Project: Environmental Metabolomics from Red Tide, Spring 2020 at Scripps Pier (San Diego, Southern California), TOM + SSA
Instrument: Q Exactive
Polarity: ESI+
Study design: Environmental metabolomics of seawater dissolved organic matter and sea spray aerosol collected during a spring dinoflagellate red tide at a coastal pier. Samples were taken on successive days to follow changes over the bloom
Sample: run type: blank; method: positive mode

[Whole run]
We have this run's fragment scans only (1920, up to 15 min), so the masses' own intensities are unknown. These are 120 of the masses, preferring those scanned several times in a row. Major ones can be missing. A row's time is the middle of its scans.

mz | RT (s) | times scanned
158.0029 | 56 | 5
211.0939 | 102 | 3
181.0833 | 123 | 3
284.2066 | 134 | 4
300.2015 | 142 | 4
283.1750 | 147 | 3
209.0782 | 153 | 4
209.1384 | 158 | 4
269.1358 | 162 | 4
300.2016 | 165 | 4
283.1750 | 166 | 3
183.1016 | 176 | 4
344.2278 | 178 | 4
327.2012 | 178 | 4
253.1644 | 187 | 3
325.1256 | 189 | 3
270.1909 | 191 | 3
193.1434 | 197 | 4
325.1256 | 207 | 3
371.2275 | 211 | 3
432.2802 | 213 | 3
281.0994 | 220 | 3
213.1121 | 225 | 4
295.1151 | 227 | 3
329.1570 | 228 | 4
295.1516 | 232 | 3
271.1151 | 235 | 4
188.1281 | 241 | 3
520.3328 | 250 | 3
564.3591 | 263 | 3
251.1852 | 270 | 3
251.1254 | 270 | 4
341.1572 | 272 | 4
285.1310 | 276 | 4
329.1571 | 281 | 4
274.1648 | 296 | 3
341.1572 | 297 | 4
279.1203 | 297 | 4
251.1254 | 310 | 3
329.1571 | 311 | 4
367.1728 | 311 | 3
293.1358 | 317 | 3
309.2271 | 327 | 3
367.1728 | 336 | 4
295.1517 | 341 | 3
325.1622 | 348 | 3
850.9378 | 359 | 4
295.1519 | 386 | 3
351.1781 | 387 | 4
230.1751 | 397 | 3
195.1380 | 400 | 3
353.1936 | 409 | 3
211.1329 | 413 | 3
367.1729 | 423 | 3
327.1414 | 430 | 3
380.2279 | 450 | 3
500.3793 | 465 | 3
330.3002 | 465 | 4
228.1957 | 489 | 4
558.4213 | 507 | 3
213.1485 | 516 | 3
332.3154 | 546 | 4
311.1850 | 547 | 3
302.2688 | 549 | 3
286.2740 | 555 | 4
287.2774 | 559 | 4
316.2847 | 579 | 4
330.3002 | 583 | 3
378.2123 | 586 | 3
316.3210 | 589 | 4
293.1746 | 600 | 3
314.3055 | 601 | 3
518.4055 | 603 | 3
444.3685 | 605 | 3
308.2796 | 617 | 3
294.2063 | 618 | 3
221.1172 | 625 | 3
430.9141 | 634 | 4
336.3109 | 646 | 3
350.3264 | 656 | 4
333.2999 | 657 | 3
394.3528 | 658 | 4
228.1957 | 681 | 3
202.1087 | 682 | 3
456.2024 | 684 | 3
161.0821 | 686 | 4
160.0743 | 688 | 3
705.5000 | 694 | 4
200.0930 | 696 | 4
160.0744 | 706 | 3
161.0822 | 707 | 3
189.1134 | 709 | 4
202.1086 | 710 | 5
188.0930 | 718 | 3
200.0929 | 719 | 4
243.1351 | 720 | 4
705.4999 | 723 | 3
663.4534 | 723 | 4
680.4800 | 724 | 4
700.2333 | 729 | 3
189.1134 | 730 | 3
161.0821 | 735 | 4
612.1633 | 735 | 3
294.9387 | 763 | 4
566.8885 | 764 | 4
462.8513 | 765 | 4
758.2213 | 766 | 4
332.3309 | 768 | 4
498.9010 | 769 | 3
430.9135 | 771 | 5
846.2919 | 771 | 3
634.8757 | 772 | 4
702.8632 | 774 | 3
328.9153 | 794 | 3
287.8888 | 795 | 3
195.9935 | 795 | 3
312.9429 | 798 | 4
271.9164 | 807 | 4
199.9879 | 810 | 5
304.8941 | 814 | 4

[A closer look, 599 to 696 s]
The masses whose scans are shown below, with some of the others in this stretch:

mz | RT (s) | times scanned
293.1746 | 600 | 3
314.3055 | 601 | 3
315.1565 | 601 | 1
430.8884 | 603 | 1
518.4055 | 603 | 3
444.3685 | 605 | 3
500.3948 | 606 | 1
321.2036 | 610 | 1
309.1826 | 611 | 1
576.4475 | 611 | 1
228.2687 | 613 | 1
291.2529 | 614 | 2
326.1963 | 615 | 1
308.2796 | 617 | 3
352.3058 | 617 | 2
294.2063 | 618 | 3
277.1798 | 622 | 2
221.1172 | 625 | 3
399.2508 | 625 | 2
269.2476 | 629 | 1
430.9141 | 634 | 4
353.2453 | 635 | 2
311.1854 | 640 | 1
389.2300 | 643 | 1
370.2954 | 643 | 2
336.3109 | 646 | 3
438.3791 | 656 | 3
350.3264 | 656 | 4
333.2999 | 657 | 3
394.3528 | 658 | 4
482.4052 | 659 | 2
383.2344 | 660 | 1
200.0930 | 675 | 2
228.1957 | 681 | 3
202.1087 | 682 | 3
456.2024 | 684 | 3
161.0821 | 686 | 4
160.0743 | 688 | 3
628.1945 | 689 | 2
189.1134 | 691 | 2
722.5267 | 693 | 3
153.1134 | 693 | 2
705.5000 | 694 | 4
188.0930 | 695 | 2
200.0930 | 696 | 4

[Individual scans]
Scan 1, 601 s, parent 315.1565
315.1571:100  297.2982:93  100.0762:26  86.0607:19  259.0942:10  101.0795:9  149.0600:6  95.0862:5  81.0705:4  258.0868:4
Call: Ion formula C17H24NaO4+; adduct and structure open. This ion alone may not settle the call.

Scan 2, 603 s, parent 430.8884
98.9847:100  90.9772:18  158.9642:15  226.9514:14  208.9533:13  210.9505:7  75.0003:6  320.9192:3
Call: Likely inorganic or metal-containing ion. (p = 0.80)

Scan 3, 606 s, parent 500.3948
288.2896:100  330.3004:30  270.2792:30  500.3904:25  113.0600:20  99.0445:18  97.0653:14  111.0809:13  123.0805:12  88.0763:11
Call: Ion formula probably C28H54NO6+. (p = 0.82).
Peak assignments: 88.0763 C4H10NO+; 97.0653 C6H9O+; 99.0445 C5H7O2+; 111.0809 C7H11O+; 113.0600 C6H9O2+; 123.0805 C8H11O+; 270.2792 C17H36NO+; 330.3004 C19H40NO3+; 500.3904 C28H54NO6+ precursor

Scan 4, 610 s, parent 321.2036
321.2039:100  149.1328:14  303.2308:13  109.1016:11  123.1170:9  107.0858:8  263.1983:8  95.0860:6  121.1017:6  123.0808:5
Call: By mass alone: 149.1328 C11H17+, 123.1170 C9H15+, 123.0808 C8H11O+, 121.1017 C9H13+, 109.1016 C8H13+, 107.0858 C8H11+, 95.0860 C7H11+. Formula: undetermined. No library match.

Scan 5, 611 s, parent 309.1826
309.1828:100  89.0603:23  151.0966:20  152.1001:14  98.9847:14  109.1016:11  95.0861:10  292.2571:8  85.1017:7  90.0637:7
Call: By mass alone: 109.1016 C8H13+, 95.0861 C7H11+, 89.0603 C4H9O2+, 85.1017 C6H13+. Formula: undetermined. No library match.

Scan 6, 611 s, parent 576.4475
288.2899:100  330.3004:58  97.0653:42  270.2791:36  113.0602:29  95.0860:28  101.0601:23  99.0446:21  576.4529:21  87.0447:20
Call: Candidate ion formulas, none certain: C31H62NO8+ 0.76. Under C31H62NO8+: fragment formulas: 330.3004 C19H40NO3+, 288.2899 C17H38NO2+, 270.2791 C17H36NO+, 113.0602 C6H9O2+, 101.0601 C5H9O2+, 99.0446 C5H7O2+, 97.0653 C6H9O+, 95.0860 C7H11+, 87.0447 C4H7O2+. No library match.

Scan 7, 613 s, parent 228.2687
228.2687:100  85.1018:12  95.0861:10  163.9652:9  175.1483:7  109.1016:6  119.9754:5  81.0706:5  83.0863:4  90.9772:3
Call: Ion formula probably C15H34N+. The call may need more than this one scan.

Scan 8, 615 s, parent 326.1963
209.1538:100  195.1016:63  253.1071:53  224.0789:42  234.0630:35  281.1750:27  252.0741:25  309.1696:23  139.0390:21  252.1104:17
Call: Ion C17H28NO5+, likely [M+NH4]+ of C17H24O5; structure open. (p = 0.82).
Peak assignments: 139.0390 C7H7O3+; 195.1016 C11H15O3+; 209.1538 C13H21O2+; 253.1071 C13H17O5+ (loss of C4H11N); 281.1750 C16H25O4+ (loss of CH3NO); 309.1696 C17H25O5+ (loss of NH3)

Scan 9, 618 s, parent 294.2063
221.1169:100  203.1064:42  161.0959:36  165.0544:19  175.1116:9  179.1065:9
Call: Ion formula C17H28NO3+; adduct and structure open.

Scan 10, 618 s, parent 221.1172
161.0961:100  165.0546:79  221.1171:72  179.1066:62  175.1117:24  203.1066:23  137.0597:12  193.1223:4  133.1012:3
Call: Ion C13H17O3+, likely [M+H]+ of C13H16O3; structure open. (p = 0.82).
Peak assignments: 137.0597 C8H9O2+ (loss of C5H8O); 161.0961 C11H13O+ (loss of C2H4O2); 165.0546 C9H9O3+ (loss of C4H8); 175.1117 C12H15O+ (loss of CH2O2); 179.1066 C11H15O2+ (loss of C2H2O); 203.1066 C13H15O2+ (loss of H2O); 221.1171 C13H17O3+ precursor
Ranked candidates for C13H16O3 [M+H]+: CC(=O)C=CC12OC1(C)C=CC(=O)C2(C)C: 29%; 7-tert-butyl-1-oxaspiro[4.5]deca-6,9-diene-2,8-dione, CC(C)(C)C1=CC2(C=CC1=O)CCC(=O)O2: 5%; other: 66%

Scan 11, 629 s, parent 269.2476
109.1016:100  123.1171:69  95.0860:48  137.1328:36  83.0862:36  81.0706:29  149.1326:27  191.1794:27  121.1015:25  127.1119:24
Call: Ion C17H33O2+, likely [M+H]+ of C17H32O2; structure open. (p = 0.83).
Peak assignments: 81.0706 C6H9+; 83.0862 C6H11+; 95.0860 C7H11+; 109.1016 C8H13+; 121.1015 C9H13+; 123.1171 C9H15+; 127.1119 C8H15O+; 137.1328 C10H17+; 191.1794 C14H23+

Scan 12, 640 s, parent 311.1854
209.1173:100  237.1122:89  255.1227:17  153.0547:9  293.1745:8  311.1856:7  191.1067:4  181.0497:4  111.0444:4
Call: Ion C17H27O5+, likely [M+H]+ of C17H26O5; structure open. (p = 0.83).
Peak assignments: 111.0444 C6H7O2+; 153.0547 C8H9O3+; 181.0497 C9H9O4+; 191.1067 C12H15O2+; 209.1173 C12H17O3+; 237.1122 C13H17O4+ (loss of C4H10O); 255.1227 C13H19O5+ (loss of C4H8); 311.1856 C17H27O5+ precursor

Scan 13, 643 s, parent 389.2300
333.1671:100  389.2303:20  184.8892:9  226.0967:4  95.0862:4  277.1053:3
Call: Ion C21H34NaO5+, likely [M+Na]+ of C21H34O5; structure open.

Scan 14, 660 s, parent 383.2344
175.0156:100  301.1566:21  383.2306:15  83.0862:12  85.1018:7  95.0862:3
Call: Candidate ion formulas, none certain: C21H36O4P+ 0.85. The first would be C21H35O4P as [M+H]+. Under C21H36O4P+: assigned ions: 301.1566 C15H26O4P+, 175.0156 C6H8O4P+, 85.1018 C6H13+, 83.0862 C6H11+. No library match.

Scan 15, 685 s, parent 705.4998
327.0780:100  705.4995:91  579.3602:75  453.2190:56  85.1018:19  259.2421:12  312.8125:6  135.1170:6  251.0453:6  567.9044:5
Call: Ion formula probably C45H70O4P+. (p = 0.67).
Peak assignments: 85.1018 C6H13+; 135.1170 C10H15+; 259.2421 C19H31+; 327.0780 C18H16O4P+; 453.2190 C27H34O4P+; 579.3602 C36H52O4P+; 705.4995 C45H70O4P+ precursor
Ranked candidates for C45H69O4P [M+H]+: tris(2-nonylphenyl) phosphate, CCCCCCCCCc1ccccc1OP(=O)(Oc1ccccc1CCCCCCCCC)Oc1ccccc1CCCCCCCCC: 9%; tris[2-(7-methyloctyl)phenyl] phosphate, CC(C)CCCCCCc1ccccc1OP(=O)(Oc1ccccc1CCCCCCC(C)C)Oc1ccccc1CCCCCCC(C)C: 7%; tris(4-nonylphenyl) phosphate, CCCCCCCCCc1ccc(OP(=O)(Oc2ccc(CCCCCCCCC)cc2)Oc2ccc(CCCCCCCCC)cc2)cc1: 7%; CCCCCCC(C)(C)c1ccc(OP(=O)(Oc2ccc(C(C)(C)CCCCCC)cc2)Oc2ccc(C(C)(C)CCCCCC)cc2)cc1 (in silico): 4%; other: 73%

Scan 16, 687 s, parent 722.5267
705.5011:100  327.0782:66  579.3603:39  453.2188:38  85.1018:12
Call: Ion formula probably C45H73NO4P+. (p = 0.51).
Peak assignments: 85.1018 C6H13+; 327.0782 C18H16O4P+; 579.3603 C36H52O4P+; 705.5011 C45H70O4P+ (loss of NH3)
Ranked candidates for C45H69O4P [M+NH4]+: tris(4-nonylphenyl) phosphate, CCCCCCCCCc1ccc(OP(=O)(Oc2ccc(CCCCCCCCC)cc2)Oc2ccc(CCCCCCCCC)cc2)cc1: 20%; tris(2-nonylphenyl) phosphate, CCCCCCCCCc1ccccc1OP(=O)(Oc1ccccc1CCCCCCCCC)Oc1ccccc1CCCCCCCCC: 5%; (3-nonylphenyl) bis(4-nonylphenyl) phosphate, CCCCCCCCCc1ccc(OP(=O)(Oc2ccc(CCCCCCCCC)cc2)Oc2cccc(CCCCCCCCC)c2)cc1: 3%; CC(C)CCCCCCc1ccc(OP(=O)(Oc2ccc(CCCCCCC(C)C)cc2)Oc2ccc(CCCCCCC(C)C)cc2)cc1 (in silico): 3%; other: 69%

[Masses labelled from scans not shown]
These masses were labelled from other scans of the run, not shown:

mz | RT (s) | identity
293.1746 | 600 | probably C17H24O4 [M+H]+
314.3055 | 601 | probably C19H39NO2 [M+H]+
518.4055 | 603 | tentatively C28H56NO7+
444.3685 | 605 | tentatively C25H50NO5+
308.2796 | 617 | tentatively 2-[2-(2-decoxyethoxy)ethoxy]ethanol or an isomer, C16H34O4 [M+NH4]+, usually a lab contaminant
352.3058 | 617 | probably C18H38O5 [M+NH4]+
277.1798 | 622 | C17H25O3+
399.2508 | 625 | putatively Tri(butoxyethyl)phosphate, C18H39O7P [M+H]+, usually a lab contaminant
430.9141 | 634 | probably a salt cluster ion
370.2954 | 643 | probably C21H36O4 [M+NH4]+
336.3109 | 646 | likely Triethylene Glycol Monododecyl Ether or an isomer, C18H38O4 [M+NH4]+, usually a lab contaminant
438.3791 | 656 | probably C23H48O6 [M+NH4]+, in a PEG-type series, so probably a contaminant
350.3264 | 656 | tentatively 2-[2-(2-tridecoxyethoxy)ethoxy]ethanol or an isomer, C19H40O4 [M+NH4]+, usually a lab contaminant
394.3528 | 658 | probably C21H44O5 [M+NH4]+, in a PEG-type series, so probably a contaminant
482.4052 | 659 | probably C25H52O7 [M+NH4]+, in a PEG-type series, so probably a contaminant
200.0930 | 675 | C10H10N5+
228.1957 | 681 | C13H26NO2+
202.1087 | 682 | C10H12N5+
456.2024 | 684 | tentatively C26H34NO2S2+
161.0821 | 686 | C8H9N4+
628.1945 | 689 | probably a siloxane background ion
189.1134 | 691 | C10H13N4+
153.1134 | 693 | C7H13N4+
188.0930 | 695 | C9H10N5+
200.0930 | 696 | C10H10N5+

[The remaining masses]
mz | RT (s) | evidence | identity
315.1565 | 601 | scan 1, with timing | probably [M+Na]+ of the molecule that gives 293.1746 (C17H24O4)
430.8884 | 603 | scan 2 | probably an inorganic or metal-containing ion
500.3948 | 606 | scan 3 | tentatively C28H54NO6+
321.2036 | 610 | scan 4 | unknown
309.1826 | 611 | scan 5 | unknown
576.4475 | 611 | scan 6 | unknown
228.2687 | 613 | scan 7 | tentatively C15H34N+
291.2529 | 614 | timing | probably [M+H]+ of the molecule that gives 308.2796 (tentatively 2-[2-(2-decoxyethoxy)ethoxy]ethanol or an isomer), usually a lab contaminant
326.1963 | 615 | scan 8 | probably C17H24O5 [M+NH4]+
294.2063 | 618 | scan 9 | probably C17H28NO3+
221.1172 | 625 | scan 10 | probably C13H16O3 [M+H]+
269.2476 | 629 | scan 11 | probably C17H32O2 [M+H]+
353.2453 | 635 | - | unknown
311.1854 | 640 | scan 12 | probably C17H26O5 [M+H]+
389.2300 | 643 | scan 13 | probably C21H34O5 [M+Na]+
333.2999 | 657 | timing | probably [M+H]+ of the molecule that gives 350.3264 (tentatively 2-[2-(2-tridecoxyethoxy)ethoxy]ethanol or an isomer), usually a lab contaminant
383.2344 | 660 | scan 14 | unknown
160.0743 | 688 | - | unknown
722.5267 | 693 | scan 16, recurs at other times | tentatively C45H73NO4P+ (perhaps background, or a peak's tail)
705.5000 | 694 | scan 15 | tentatively C45H70O4P+

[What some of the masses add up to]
- At 600 s, 2 masses probably come from one molecule, C17H24O4: 293.1746 [M+H]+ and 315.1565 [M+Na]+.
- At 617 s, 2 masses probably come from one molecule, tentatively 2-[2-(2-decoxyethoxy)ethoxy]ethanol or an isomer (C16H34O4), usually a lab contaminant: 308.2796 [M+NH4]+ and 291.2529 [M+H]+.
- At 656 s, 2 masses probably come from one molecule, tentatively 2-[2-(2-tridecoxyethoxy)ethoxy]ethanol or an isomer (C19H40O4), usually a lab contaminant: 350.3264 [M+NH4]+ and 333.2999 [M+H]+.